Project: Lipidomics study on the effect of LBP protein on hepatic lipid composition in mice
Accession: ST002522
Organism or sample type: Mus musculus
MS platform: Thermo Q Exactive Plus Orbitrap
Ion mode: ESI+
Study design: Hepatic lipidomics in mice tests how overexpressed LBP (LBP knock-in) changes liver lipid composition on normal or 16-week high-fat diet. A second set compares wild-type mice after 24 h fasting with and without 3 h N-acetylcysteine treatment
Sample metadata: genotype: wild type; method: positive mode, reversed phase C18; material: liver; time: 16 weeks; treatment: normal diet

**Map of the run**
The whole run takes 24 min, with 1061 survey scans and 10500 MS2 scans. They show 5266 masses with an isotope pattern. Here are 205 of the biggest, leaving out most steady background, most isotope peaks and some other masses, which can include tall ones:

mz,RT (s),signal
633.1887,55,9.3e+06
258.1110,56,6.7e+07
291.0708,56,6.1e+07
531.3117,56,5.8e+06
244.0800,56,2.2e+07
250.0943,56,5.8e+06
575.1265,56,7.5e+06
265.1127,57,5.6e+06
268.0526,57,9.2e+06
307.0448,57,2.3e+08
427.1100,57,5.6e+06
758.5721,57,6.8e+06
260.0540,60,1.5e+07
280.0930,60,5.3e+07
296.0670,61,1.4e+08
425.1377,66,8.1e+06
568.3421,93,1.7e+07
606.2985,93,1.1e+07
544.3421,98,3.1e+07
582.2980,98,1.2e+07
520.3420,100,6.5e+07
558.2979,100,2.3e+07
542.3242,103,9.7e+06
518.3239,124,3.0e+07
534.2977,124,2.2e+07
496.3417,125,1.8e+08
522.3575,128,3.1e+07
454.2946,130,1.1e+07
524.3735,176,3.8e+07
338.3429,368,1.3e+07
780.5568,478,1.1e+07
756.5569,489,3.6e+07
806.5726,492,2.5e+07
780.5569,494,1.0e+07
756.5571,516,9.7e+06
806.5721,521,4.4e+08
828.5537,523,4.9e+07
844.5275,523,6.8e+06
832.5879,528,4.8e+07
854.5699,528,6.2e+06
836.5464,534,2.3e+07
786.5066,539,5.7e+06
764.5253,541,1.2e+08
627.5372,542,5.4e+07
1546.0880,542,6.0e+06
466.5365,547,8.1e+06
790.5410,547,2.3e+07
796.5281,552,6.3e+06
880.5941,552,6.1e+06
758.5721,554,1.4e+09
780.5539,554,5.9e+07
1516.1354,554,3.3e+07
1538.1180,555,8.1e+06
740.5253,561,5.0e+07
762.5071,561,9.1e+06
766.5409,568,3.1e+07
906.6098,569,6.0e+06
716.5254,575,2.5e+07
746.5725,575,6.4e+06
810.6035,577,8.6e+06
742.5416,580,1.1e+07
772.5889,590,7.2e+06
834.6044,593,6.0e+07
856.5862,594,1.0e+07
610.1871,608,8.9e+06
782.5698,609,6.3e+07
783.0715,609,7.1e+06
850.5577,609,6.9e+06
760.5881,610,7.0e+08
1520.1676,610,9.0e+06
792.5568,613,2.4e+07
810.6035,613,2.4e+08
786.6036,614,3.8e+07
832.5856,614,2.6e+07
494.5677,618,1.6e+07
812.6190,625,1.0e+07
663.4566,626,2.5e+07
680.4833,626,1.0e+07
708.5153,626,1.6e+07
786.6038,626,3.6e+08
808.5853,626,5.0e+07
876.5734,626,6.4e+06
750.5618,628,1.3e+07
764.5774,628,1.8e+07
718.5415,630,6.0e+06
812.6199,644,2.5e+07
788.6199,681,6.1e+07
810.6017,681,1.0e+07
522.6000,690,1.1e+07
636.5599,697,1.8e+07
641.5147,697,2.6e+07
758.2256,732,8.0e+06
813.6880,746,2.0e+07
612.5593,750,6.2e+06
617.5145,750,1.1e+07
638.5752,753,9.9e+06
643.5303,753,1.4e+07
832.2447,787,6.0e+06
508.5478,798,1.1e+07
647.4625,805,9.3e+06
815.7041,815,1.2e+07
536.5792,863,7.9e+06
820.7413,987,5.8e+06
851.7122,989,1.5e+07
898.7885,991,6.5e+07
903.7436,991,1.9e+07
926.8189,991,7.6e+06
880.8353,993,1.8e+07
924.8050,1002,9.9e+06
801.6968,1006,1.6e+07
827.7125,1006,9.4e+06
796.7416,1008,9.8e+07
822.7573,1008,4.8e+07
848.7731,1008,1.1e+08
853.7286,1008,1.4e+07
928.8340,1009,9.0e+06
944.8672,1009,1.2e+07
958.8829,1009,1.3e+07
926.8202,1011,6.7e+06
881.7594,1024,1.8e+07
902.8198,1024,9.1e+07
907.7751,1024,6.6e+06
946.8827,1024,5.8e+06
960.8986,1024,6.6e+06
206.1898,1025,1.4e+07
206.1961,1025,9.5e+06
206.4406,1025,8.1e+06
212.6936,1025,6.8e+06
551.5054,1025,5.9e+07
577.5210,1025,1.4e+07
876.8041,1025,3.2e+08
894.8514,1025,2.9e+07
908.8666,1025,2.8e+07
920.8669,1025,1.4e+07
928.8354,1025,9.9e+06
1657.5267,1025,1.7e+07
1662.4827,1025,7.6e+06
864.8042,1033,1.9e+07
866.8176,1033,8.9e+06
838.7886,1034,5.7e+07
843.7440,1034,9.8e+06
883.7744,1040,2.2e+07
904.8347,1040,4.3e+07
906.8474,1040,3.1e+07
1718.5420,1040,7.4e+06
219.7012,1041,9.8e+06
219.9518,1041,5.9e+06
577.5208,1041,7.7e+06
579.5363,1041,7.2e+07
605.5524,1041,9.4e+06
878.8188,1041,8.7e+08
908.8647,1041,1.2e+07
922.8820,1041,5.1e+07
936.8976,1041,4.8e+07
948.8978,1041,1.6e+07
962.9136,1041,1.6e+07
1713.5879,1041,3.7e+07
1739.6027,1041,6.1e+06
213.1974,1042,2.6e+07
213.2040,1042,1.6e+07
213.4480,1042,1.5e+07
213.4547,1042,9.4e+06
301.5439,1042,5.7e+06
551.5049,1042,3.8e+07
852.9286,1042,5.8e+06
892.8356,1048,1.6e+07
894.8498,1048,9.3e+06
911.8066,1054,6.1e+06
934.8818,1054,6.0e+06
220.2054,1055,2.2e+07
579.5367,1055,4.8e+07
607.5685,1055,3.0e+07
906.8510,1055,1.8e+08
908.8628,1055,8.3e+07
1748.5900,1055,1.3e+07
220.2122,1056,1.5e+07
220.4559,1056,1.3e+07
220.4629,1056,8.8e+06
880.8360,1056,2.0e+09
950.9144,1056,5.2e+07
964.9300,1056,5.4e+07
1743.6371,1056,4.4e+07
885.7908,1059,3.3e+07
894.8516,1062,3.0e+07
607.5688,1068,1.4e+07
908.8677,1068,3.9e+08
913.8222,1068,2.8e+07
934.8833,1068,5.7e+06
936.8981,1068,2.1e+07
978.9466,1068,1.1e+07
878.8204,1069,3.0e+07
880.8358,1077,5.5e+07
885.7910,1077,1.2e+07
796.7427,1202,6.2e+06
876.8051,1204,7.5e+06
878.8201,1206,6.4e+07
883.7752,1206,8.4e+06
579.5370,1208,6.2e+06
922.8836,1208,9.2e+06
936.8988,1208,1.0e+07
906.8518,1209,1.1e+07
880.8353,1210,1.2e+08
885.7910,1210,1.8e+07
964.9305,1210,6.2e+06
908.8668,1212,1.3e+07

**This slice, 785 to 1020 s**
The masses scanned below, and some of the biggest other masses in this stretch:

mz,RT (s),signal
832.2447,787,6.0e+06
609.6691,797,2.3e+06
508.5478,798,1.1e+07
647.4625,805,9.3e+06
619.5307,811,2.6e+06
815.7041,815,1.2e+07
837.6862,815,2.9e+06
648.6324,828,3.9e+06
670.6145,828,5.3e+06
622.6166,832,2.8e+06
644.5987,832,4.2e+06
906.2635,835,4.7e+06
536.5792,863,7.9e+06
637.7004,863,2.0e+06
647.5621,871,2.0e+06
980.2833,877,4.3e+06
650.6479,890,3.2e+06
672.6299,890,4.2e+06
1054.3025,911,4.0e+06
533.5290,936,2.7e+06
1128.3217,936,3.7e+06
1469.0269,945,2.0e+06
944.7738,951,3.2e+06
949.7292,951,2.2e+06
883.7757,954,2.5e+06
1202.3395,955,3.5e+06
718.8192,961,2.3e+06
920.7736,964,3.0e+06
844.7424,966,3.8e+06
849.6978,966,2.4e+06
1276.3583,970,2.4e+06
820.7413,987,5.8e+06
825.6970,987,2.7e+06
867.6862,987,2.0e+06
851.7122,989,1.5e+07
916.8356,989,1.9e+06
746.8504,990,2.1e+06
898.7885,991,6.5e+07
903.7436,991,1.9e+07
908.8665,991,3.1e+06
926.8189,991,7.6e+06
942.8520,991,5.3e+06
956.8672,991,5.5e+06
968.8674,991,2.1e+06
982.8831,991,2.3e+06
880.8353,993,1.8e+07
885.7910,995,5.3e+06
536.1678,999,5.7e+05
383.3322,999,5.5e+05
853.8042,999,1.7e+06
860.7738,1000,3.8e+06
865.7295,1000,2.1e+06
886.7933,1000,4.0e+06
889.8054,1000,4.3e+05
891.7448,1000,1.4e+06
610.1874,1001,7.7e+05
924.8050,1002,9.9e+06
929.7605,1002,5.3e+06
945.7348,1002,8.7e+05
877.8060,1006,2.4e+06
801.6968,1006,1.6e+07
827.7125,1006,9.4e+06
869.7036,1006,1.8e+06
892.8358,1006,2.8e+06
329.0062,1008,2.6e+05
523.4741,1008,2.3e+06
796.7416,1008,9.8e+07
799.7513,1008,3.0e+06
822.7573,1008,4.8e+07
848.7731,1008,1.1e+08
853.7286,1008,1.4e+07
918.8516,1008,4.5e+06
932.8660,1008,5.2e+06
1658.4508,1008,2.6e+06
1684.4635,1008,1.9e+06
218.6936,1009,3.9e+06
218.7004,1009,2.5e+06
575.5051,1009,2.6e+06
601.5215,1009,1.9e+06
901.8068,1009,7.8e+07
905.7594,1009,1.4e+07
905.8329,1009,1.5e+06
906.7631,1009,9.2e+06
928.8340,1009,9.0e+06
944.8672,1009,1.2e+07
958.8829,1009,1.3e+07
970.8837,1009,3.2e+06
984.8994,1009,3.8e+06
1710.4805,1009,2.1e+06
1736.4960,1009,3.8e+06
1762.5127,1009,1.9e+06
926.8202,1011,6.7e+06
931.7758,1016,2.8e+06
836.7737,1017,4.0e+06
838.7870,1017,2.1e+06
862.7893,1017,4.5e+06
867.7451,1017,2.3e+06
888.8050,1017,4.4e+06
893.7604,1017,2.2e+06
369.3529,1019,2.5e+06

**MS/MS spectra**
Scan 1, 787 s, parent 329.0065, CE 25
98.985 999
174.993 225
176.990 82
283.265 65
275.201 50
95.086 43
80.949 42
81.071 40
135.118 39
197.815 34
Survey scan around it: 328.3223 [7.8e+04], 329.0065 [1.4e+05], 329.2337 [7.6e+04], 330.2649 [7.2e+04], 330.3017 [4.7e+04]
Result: Reads as inorganic or metal-containing ion. (p = 0.80) The spectrum may be mixed.

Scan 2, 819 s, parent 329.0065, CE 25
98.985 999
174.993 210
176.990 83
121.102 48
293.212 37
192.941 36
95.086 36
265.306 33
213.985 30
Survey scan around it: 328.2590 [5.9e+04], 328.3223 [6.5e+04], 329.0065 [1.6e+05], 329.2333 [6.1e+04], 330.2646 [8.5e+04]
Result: Tentative composition C9H19Cl3O4P+. The selected precursor is its M+2 isotope peak. (p = 0.71)

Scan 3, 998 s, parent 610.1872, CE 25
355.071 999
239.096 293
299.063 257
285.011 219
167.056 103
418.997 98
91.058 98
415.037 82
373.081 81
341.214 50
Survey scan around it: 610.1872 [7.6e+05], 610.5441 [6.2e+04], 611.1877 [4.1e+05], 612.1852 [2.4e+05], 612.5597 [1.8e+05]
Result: Reads as siloxane background ion. (p = 0.95)

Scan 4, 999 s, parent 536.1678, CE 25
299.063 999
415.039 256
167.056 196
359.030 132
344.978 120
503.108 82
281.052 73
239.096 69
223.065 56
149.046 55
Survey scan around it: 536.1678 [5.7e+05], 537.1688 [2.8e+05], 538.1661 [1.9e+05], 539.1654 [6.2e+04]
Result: Reads as siloxane background ion. (p = 0.95)

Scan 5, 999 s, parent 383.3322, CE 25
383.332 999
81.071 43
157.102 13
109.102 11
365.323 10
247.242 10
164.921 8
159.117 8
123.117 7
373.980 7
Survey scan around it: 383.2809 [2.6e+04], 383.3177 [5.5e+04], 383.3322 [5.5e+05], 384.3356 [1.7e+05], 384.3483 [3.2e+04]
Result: Ion C27H43O+, likely [M+H]+ of C27H42O; structure open. (p = 0.80). Likely class: Steroids and steroid derivatives.
Structure candidates, most likely first:
  7-Oxocholesterol, CC(C)CCCC(C)C1CCC2C3C(=O)C=C4CC(O)CCC4(C)C3CCC12C as [M+H-H2O]+ 0.17
  20,22-dihydroxycholesterol, CC(C)CCC(O)C(C)(O)C1CCC2C3CC=C4CC(O)CCC4(C)C3CCC21C as [M+H-2H2O]+ 0.13
  CC(C)CCCC(C)C1CCC2C3C(C=O)=C4C=CCCC4(C)C3CCC12C as [M+H]+ 0.10
  CC(C)CCCC(C)C1CCC2C3=CC=C4CC(=O)CCC4(C)C3CCC21C as [M+H]+ 0.05
  CC(C)CCCC(C)C1CCC2C3CC(=O)C4=CC=CCC4(C)C3CCC12C as [M+H]+ 0.03
  other 0.52
Peak assignments:
  81.071 = C6H9+
  109.102 = C8H13+
  123.117 = C9H15+
  157.102 = C12H13+
  159.117 = C12H15+
  365.323 = C27H41+
  383.332 = C27H43O+ (precursor)

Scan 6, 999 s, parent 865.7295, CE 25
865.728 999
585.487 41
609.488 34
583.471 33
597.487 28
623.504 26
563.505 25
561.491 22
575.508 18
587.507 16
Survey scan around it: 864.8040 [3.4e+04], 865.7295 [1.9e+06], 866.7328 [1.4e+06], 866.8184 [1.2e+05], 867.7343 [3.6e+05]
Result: Ion formula C54H98NaO6+; adduct and structure open. (p = 0.97). Likely class: Glycerolipids.
Peak assignments:
  563.505 = C34H68NaO4+
  609.488 = C38H66NaO4+
  623.504 = C39H68NaO4+
  865.728 = C54H98NaO6+ (precursor)

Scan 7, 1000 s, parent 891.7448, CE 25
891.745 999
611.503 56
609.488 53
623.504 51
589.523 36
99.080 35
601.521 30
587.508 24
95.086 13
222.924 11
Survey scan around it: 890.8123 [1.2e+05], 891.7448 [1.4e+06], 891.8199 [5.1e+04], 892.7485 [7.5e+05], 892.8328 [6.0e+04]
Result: Ion formula C56H100NaO6+; adduct and structure open. (p = 0.98). Likely class: Glycerolipids.
Peak assignments:
  95.086 = C7H11+
  601.521 = C37H70NaO4+
  623.504 = C39H68NaO4+
  891.745 = C56H100NaO6+ (precursor)

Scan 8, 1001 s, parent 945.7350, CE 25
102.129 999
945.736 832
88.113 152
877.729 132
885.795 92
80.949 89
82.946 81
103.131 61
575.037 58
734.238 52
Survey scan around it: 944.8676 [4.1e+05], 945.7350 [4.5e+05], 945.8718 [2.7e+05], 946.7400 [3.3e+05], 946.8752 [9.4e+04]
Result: Tentative composition C59H102KO6+. Another ion of the same compound would help confirm this. Some main peaks are unassigned, so the spectrum may be mixed.

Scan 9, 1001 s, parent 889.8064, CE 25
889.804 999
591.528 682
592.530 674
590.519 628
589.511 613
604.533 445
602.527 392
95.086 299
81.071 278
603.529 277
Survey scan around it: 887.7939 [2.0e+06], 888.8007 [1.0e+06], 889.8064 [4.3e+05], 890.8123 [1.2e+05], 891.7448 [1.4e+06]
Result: Ion formula C56H106NO6+; adduct and structure open. (p = 0.96) Likely class: Glycerolipids. The selected precursor is its M+1 isotope peak.

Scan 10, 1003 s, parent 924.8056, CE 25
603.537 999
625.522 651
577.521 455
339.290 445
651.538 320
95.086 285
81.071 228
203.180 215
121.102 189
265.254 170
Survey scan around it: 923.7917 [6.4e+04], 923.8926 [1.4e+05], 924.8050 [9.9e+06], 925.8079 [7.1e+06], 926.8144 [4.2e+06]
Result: Appears at about the same time as scan 8, and the two masses fit one molecule, C59H102O6, as [M+K]+ there and [M+NH4]+ here. Lipid: TG 56:6 (C59H102O6, [M+NH4]+). Sum composition; the individual chains are not resolved.
Peak assignments:
  81.071 = C6H9+
  95.086 = C7H11+
  121.102 = C9H13+
  203.180 = C15H23+
  651.538 = C43H71O4+

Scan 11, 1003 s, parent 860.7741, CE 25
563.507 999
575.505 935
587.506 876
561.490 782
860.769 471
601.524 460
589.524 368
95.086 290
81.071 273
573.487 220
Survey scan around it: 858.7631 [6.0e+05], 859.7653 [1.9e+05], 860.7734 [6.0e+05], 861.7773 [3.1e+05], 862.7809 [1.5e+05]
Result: Lipid: TG 51:3 (C54H98O6, [M+NH4]+).
Peak assignments:
  81.071 = C6H9+
  95.086 = C7H11+
  561.490 = C36H65O4+
  563.507 = C36H67O4+
  587.506 = C38H67O4+
  589.524 = C38H69O4+
  601.524 = C39H69O4+
  860.769 = C54H102NO6+ (precursor)

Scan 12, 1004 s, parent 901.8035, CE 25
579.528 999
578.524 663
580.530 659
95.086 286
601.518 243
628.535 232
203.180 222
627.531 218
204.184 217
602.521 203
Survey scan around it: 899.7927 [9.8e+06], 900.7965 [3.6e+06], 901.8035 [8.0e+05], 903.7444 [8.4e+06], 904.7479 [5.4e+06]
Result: Ion formula C56H105N2O6+; adduct and structure open. Another ion of the same compound would help confirm this. (p = 0.93).
Peak assignments:
  95.086 = C7H11+
  602.521 = C38H68NO4+
  628.535 = C40H70NO4+

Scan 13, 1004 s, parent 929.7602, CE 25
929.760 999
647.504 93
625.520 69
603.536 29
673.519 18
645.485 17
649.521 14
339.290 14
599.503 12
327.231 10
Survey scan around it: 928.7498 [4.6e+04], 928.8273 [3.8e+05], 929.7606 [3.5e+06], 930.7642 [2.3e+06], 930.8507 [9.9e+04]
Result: Appears at about the same time as scan 10, and the two masses fit one molecule, C59H102O6, as [M+NH4]+ there and [M+Na]+ here. The ion is then C59H102NaO6+.
Peak assignments:
  327.231 = C20H32NaO2+
  339.290 = C19H40NaO3+
  603.536 = C37H72NaO4+
  625.520 = C39H70NaO4+
  647.504 = C41H68NaO4+
  649.521 = C41H70NaO4+
  929.760 = C59H102NaO6+ (precursor)

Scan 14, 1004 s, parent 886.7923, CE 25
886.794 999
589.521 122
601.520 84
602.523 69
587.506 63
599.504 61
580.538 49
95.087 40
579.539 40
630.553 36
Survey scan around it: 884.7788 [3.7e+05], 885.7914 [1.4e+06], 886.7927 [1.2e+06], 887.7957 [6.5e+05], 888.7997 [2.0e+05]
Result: Tentative composition C56H104NO6+.

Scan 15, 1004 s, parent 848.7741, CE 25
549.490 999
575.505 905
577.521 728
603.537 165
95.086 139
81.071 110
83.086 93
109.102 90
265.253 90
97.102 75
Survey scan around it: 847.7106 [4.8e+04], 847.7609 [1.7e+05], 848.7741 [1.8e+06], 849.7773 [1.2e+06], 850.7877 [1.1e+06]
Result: triacylglycerol; TG 50:2; C53H98O6; [M+NH4]+.
Peak assignments:
  81.071 = C6H9+
  83.086 = C6H11+
  95.086 = C7H11+
  97.102 = C7H13+
  109.102 = C8H13+

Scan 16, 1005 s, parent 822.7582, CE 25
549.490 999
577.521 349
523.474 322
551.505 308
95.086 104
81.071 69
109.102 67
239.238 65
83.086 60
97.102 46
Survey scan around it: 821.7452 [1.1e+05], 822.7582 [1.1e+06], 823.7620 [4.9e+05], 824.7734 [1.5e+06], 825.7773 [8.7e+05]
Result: triacylglycerol; TG 48:1; C51H96O6; [M+NH4]+.
Peak assignments:
  81.071 = C6H9+
  83.086 = C6H11+
  95.086 = C7H11+
  97.102 = C7H13+
  109.102 = C8H13+

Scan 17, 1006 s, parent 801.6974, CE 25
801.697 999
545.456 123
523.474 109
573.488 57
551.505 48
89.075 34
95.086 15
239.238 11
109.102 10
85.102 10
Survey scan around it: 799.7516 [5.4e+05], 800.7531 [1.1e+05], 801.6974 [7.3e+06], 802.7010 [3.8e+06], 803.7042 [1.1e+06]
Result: Ion formula C49H94NaO6+; adduct and structure open. (p = 0.98). Likely class: Glycerolipids.
Peak assignments:
  85.102 = C6H13+
  95.086 = C7H11+
  109.102 = C8H13+
  523.474 = C31H64NaO4+
  551.505 = C33H68NaO4+
  573.488 = C35H66NaO4+
  801.697 = C49H94NaO6+ (precursor)

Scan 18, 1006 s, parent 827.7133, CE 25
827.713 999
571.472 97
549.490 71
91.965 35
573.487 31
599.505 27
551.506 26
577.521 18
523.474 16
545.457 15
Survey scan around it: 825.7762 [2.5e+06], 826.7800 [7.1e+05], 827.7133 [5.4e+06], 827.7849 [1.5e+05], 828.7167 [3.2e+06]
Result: Comes out with scan 16, and the two masses fit one molecule, C51H96O6, as [M+NH4]+ there and [M+Na]+ here. So this ion is probably C51H96NaO6+.
Peak assignments:
  545.457 = C33H62NaO4+
  549.490 = C33H66NaO4+
  577.521 = C35H70NaO4+
  599.505 = C37H68NaO4+
  827.713 = C51H96NaO6+ (precursor)

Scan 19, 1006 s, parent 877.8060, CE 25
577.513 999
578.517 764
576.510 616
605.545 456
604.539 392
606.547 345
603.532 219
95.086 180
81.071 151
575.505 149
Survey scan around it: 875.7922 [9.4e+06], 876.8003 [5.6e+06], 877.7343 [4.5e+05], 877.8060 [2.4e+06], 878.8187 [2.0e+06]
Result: Ion formula C55H106NO6+; adduct and structure open. (p = 0.90) Likely class: Glycerolipids. The selected precursor is its M+1 isotope peak.

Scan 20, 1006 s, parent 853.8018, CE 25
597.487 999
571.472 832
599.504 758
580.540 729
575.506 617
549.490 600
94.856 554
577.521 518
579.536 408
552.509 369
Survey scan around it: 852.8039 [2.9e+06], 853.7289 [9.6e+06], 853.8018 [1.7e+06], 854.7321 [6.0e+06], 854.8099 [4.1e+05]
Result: Tentative composition C52H105N2O6+. Another ion of the same compound would help confirm this. (p = 0.88) The spectrum may be mixed.
Peak assignments:
  549.490 = C30H65N2O6+
  571.472 = C32H63N2O6+
  575.506 = C32H67N2O6+
  577.521 = C32H69N2O6+
  599.504 = C34H67N2O6+

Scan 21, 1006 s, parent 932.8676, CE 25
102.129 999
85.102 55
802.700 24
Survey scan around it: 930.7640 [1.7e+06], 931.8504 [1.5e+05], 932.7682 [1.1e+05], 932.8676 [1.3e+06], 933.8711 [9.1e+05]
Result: Tentative composition C59H114NO6+. (p = 0.90). Likely class: Glycerolipids.
Peak assignments:
  85.102 = C6H13+

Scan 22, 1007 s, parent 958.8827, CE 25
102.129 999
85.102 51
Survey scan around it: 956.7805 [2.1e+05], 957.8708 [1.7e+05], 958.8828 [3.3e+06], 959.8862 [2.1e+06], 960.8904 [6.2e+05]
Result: Tentative composition C61H116NO6+. (p = 0.83).
Peak assignments:
  85.102 = C6H13+

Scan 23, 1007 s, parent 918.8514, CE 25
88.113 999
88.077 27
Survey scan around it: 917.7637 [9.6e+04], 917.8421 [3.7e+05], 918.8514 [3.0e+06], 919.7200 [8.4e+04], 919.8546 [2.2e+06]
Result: Tentative composition C58H112NO6+. (p = 0.89) Likely class: Glycerolipids. A better scan would help confirm this.

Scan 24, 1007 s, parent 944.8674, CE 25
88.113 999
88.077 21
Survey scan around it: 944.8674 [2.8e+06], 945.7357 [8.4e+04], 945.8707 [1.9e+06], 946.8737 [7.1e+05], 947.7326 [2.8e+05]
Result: Tentative composition C60H114NO6+. (p = 0.82)

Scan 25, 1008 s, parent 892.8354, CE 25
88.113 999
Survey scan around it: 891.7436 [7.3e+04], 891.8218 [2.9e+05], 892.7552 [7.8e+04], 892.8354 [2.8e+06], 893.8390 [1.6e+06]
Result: Tentative composition C56H110NO6+. (p = 0.84) Likely class: Glycerolipids. A better scan would help confirm this.

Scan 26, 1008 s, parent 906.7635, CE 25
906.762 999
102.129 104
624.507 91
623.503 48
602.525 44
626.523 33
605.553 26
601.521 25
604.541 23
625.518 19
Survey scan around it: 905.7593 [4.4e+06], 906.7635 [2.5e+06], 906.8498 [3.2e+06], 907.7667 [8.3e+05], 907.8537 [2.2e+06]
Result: Ion formula C57H102NaO6+; adduct and structure open. The selected precursor is its M+1 isotope peak. The spectrum may be mixed.

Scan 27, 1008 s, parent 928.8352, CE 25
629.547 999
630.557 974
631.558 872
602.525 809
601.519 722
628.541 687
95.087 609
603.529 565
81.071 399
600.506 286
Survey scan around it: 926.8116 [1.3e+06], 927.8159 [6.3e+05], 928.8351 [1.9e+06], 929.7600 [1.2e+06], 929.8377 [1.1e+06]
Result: Ion formula C59H110NO6+; adduct and structure open.

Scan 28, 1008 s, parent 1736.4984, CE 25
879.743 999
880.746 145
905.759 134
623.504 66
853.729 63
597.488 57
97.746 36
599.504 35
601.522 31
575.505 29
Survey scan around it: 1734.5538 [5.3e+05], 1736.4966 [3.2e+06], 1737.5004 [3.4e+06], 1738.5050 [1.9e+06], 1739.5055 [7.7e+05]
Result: Ion formula C110H200NaO12+; adduct and structure open. Another ion of the same compound would help confirm this. Some main peaks are unassigned, so the spectrum may be mixed.

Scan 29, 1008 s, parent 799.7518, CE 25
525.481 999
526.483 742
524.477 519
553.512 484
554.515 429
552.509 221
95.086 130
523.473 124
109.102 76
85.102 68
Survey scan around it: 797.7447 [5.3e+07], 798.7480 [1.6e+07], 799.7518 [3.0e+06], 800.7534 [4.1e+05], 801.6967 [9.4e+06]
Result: Tentative composition C48H99N2O6+. Another ion of the same compound would help confirm this.

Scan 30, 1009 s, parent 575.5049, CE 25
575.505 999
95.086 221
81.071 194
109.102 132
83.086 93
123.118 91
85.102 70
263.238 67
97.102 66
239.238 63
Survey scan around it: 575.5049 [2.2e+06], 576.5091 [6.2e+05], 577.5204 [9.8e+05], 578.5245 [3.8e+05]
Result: Ion C37H67O4+, likely [M+H-H2O]+ of C37H68O5; structure open. (p = 0.91). Likely class: Glycerolipids.
Peak assignments:
  81.071 = C6H9+
  83.086 = C6H11+
  85.102 = C6H13+
  95.086 = C7H11+
  97.102 = C7H13+
  109.102 = C8H13+
  123.118 = C9H15+
  575.505 = C37H67O4+ (precursor)

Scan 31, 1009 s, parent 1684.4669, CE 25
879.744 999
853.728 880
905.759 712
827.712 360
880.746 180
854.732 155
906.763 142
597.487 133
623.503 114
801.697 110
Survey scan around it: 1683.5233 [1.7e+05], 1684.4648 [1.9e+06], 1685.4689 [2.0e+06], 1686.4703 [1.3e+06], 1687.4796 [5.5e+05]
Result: Elutes with scan 15, and the two masses fit one molecule, C53H98O6, as [M+NH4]+ there and [2M+Na]+ here. The ion is then C106H196NaO12+.

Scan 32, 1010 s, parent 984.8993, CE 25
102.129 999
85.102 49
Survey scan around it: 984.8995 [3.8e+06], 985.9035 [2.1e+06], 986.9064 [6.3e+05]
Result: Tentative composition C63H118NO6+. (p = 0.86).
Peak assignments:
  85.102 = C6H13+

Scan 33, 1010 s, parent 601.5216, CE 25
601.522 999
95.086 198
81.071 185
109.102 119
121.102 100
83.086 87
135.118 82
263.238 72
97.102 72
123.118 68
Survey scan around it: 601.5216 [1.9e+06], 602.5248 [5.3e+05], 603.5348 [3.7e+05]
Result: Ion C39H69O4+, likely [M+H-H2O]+ of C39H70O5; structure open. (p = 0.95). Likely class: Glycerolipids.
Peak assignments:
  81.071 = C6H9+
  83.086 = C6H11+
  95.086 = C7H11+
  97.102 = C7H13+
  109.102 = C8H13+
  121.102 = C9H13+
  123.118 = C9H15+
  135.118 = C10H15+
  263.238 = C18H31O+
  601.522 = C39H69O4+ (precursor)

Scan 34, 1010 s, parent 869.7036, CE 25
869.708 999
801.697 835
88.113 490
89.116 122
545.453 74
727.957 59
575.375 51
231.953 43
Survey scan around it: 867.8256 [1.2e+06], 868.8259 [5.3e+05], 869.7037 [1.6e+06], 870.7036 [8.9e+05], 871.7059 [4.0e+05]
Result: Appears at about the same time as scan 15, and together they fit one molecule, C53H98O6, as [M+NH4]+ there and [M+K]+ here. The ion is then C53H98KO6+.

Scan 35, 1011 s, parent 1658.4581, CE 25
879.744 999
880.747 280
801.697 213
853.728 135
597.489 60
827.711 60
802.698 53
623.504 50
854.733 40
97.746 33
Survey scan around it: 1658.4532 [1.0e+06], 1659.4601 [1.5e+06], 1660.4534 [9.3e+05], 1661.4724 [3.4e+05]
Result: Tentative composition C106H193O12+. Another ion of the same compound would help confirm this. Some main peaks are unassigned, so the spectrum may be mixed.

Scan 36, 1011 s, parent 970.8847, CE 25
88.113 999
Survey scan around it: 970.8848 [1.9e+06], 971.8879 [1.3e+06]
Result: Tentative composition C62H116NO6+. A better scan would help confirm this. (p = 0.89)

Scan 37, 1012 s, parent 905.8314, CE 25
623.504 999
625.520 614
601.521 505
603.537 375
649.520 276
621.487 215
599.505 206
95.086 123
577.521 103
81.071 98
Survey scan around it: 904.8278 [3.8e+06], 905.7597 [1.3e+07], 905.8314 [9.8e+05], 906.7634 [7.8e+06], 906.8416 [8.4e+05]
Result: Low-mass fragments fit 95.086 C7H11+, 81.071 C6H9+. Formula: undetermined. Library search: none. The spectrum may be mixed.

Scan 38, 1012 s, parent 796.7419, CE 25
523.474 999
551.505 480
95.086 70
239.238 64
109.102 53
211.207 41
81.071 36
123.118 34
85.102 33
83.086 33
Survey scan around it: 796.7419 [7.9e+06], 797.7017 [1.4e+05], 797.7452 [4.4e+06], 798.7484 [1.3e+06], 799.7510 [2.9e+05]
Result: Lipid: TG 46:0 (C49H94O6, [M+NH4]+). Only the total of carbons and double bonds is known.
Peak assignments:
  95.086 = C7H11+
  109.102 = C8H13+
  211.207 = C14H27O+

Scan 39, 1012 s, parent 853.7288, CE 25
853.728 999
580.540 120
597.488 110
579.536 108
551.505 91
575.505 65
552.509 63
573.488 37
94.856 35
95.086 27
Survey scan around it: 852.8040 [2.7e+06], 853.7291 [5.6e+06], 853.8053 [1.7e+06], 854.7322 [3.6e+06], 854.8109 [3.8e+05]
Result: Elutes with scan 15, and the two masses fit one molecule, C53H98O6, as [M+NH4]+ there and [M+Na]+ here. So this ion is probably C53H98NaO6+.
Peak assignments:
  95.086 = C7H11+
  551.505 = C33H68NaO4+
  573.488 = C35H66NaO4+
  575.505 = C35H68NaO4+
  579.536 = C35H72NaO4+
  597.488 = C37H66NaO4+
  853.728 = C53H98NaO6+ (precursor)

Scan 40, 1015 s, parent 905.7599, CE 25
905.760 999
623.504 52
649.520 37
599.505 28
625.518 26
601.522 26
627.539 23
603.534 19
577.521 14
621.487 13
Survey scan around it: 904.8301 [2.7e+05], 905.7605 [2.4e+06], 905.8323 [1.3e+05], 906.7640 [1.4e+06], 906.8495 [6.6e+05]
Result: Tentative composition C57H102NaO6+.
Peak assignments:
  577.521 = C35H70NaO4+
  599.505 = C37H68NaO4+
  623.504 = C39H68NaO4+
  649.520 = C41H70NaO4+
  905.760 = C57H102NaO6+ (precursor)

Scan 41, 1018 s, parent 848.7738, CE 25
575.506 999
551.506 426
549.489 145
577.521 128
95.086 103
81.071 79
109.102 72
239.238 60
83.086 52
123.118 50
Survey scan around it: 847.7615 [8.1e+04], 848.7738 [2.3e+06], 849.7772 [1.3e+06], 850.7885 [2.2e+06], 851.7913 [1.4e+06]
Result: [M+NH4]+ of TG 50:2, C53H98O6 (rule-based lipid annotation). Sum composition; the individual chains are not resolved.
Peak assignments:
  81.071 = C6H9+
  83.086 = C6H11+
  95.086 = C7H11+
  109.102 = C8H13+
  123.118 = C9H15+
  551.506 = C35H67O4+

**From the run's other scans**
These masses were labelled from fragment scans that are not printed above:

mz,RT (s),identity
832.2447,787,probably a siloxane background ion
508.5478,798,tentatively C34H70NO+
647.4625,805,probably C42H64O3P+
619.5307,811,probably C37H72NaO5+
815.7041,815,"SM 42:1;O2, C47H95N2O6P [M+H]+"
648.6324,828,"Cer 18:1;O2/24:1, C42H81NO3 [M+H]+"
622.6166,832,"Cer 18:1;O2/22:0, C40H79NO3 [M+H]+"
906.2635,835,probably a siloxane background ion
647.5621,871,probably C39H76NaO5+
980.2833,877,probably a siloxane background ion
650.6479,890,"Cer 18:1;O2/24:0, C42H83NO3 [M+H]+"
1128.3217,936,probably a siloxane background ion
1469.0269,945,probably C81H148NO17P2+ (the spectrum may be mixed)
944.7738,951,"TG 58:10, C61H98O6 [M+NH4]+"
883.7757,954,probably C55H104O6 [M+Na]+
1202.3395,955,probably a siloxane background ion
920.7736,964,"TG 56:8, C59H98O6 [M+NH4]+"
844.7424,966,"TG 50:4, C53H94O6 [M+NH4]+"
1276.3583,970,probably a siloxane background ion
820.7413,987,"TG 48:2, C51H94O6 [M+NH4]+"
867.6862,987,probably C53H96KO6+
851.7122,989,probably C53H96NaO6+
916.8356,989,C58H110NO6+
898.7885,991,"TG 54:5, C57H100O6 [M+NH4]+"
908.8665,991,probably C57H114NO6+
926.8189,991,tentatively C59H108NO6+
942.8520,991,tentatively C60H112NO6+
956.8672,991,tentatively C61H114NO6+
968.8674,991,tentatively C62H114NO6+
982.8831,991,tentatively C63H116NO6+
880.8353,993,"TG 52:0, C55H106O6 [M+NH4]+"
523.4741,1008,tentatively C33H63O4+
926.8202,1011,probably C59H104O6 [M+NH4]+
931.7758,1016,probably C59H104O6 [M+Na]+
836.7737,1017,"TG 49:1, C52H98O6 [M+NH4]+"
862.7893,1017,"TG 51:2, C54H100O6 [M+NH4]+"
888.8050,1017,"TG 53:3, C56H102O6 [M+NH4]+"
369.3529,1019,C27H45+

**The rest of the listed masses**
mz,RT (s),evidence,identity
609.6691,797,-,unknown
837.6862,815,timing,probably [M+Na]+ of the molecule that gives 815.7041 (SM 42:1;O2)
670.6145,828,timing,probably [M+Na]+ of the molecule that gives 648.6324 (Cer 18:1;O2/24:1)
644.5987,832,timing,probably [M+Na]+ of the molecule that gives 622.6166 (Cer 18:1;O2/22:0)
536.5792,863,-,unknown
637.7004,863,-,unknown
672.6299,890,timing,probably [M+Na]+ of the molecule that gives 650.6479 (Cer 18:1;O2/24:0)
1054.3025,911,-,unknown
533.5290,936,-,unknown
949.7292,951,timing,probably [M+Na]+ of the molecule that gives 944.7738 (TG 58:10)
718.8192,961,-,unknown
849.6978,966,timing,probably [M+Na]+ of the molecule that gives 844.7424 (TG 50:4)
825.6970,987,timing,probably [M+Na]+ of the molecule that gives 820.7413 (TG 48:2)
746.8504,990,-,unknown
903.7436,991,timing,probably [M+Na]+ of the molecule that gives 898.7885 (TG 54:5)
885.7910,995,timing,probably [M+Na]+ of the molecule that gives 880.8353 (TG 52:0)
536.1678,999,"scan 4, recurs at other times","probably a siloxane background ion (perhaps background, or a peak's tail)"
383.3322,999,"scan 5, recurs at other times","probably C27H42O [M+H]+ (perhaps background, or a peak's tail)"
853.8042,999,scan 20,tentatively C52H105N2O6+ (the spectrum may be mixed)
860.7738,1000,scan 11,"TG 51:3, C54H98O6 [M+NH4]+"
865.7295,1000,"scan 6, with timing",probably [M+Na]+ of the molecule that gives 860.7738 (TG 51:3)
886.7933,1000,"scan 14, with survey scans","probably an isotope peak of 885.7910, and not the ion that its scan alone suggests"
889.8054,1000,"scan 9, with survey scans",probably an isotope peak of 888.8006
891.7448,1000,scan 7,C56H100NaO6+
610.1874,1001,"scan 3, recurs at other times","probably a siloxane background ion (perhaps background, or a peak's tail)"
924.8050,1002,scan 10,"TG 56:6, C59H102O6 [M+NH4]+"
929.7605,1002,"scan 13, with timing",probably [M+Na]+ of the molecule that gives 924.8050 (TG 56:6)
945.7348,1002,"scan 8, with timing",probably [M+K]+ of the molecule that gives 924.8050 (TG 56:6)
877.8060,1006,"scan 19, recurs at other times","perhaps an isotope peak of C55H106NO6+ (perhaps background, or a peak's tail)"
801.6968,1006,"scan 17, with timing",probably [M+Na]+ of the molecule that gives 796.7416 (TG 46:0)
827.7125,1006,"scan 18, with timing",probably [M+Na]+ of the molecule that gives 822.7573 (TG 48:1)
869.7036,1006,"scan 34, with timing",probably [M+K]+ of the molecule that gives 848.7731 (TG 50:2)
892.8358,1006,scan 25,tentatively C56H110NO6+
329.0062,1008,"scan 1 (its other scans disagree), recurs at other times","probably an inorganic or metal-containing ion (perhaps background, or a peak's tail)"
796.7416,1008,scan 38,"TG 46:0, C49H94O6 [M+NH4]+"
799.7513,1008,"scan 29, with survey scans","probably an isotope peak of 796.7416, and not the ion that its scan alone suggests"
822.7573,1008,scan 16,"TG 48:1, C51H96O6 [M+NH4]+"
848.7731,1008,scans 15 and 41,"TG 50:2, C53H98O6 [M+NH4]+"
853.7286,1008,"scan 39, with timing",probably [M+Na]+ of the molecule that gives 848.7731 (TG 50:2)
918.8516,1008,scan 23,tentatively C58H112NO6+
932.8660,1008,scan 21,tentatively C59H114NO6+
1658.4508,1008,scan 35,tentatively C106H193O12+ (the spectrum may be mixed)
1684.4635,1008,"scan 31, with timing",probably [2M+Na]+ of the molecule that gives 848.7731 (TG 50:2)
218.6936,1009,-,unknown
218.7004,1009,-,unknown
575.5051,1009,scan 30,probably C37H68O5 [M+H-H2O]+
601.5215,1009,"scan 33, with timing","C39H69O4+, probably an in-source fragment of the molecule that gives 905.7594 (tentatively C57H102NaO6+)"
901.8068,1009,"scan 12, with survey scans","probably an isotope peak of 900.8039, and not the ion that its scan alone suggests"
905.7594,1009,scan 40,tentatively C57H102NaO6+
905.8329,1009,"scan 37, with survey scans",probably an isotope peak of 902.8151
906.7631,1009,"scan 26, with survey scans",probably an isotope peak of 905.7594
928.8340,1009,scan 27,probably C59H110NO6+
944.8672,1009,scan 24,tentatively C60H114NO6+
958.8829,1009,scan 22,tentatively C61H116NO6+
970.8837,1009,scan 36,tentatively C62H116NO6+
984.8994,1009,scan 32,tentatively C63H118NO6+
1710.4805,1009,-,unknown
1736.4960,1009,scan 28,probably C110H200NaO12+ (the spectrum may be mixed)
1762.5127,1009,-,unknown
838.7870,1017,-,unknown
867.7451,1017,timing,probably [M+Na]+ of the molecule that gives 862.7893 (TG 51:2)
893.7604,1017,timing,probably [M+Na]+ of the molecule that gives 888.8050 (TG 53:3)

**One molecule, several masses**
- At 815 s, 2 masses probably come from one molecule, SM 42:1;O2 (C47H95N2O6P): 815.7041 [M+H]+ and 837.6862 [M+Na]+.
- At 828 s, 2 masses probably come from one molecule, Cer 18:1;O2/24:1 (C42H81NO3): 648.6324 [M+H]+ and 670.6145 [M+Na]+.
- At 832 s, 2 masses probably come from one molecule, Cer 18:1;O2/22:0 (C40H79NO3): 622.6166 [M+H]+ and 644.5987 [M+Na]+.
- At 890 s, 2 masses probably come from one molecule, Cer 18:1;O2/24:0 (C42H83NO3): 650.6479 [M+H]+ and 672.6299 [M+Na]+.
- At 951 s, 2 masses probably come from one molecule, TG 58:10 (C61H98O6): 944.7738 [M+NH4]+ and 949.7292 [M+Na]+.
- At 966 s, 2 masses probably come from one molecule, TG 50:4 (C53H94O6): 844.7424 [M+NH4]+ and 849.6978 [M+Na]+.
- At 987 s, 2 masses probably come from one molecule, TG 48:2 (C51H94O6): 820.7413 [M+NH4]+ and 825.6970 [M+Na]+.
- At 991 s, 2 masses probably come from one molecule, TG 54:5 (C57H100O6): 898.7885 [M+NH4]+ and 903.7436 [M+Na]+.
- At 993 s, 2 masses probably come from one molecule, TG 52:0 (C55H106O6): 880.8353 [M+NH4]+ and 885.7910 [M+Na]+.
- At 1000 s, 2 masses probably come from one molecule, TG 51:3 (C54H98O6): 860.7738 [M+NH4]+ and 865.7295 [M+Na]+.
- At 1002 s, 3 masses probably come from one molecule, TG 56:6 (C59H102O6): 924.8050 [M+NH4]+, 929.7605 [M+Na]+ and 945.7348 [M+K]+.
- At 1008 s, 4 masses probably come from one molecule, TG 50:2 (C53H98O6): 848.7731 [M+NH4]+, 853.7286 [M+Na]+, 869.7036 [M+K]+ and 1684.4635 [2M+Na]+.
- At 1008 s, 2 masses probably come from one molecule, TG 46:0 (C49H94O6): 796.7416 [M+NH4]+ and 801.6968 [M+Na]+.
- At 1008 s, 2 masses probably come from one molecule, TG 48:1 (C51H96O6): 822.7573 [M+NH4]+ and 827.7125 [M+Na]+.
- At 1017 s, 2 masses probably come from one molecule, TG 51:2 (C54H100O6): 862.7893 [M+NH4]+ and 867.7451 [M+Na]+.
- At 1017 s, 2 masses probably come from one molecule, TG 53:3 (C56H102O6): 888.8050 [M+NH4]+ and 893.7604 [M+Na]+.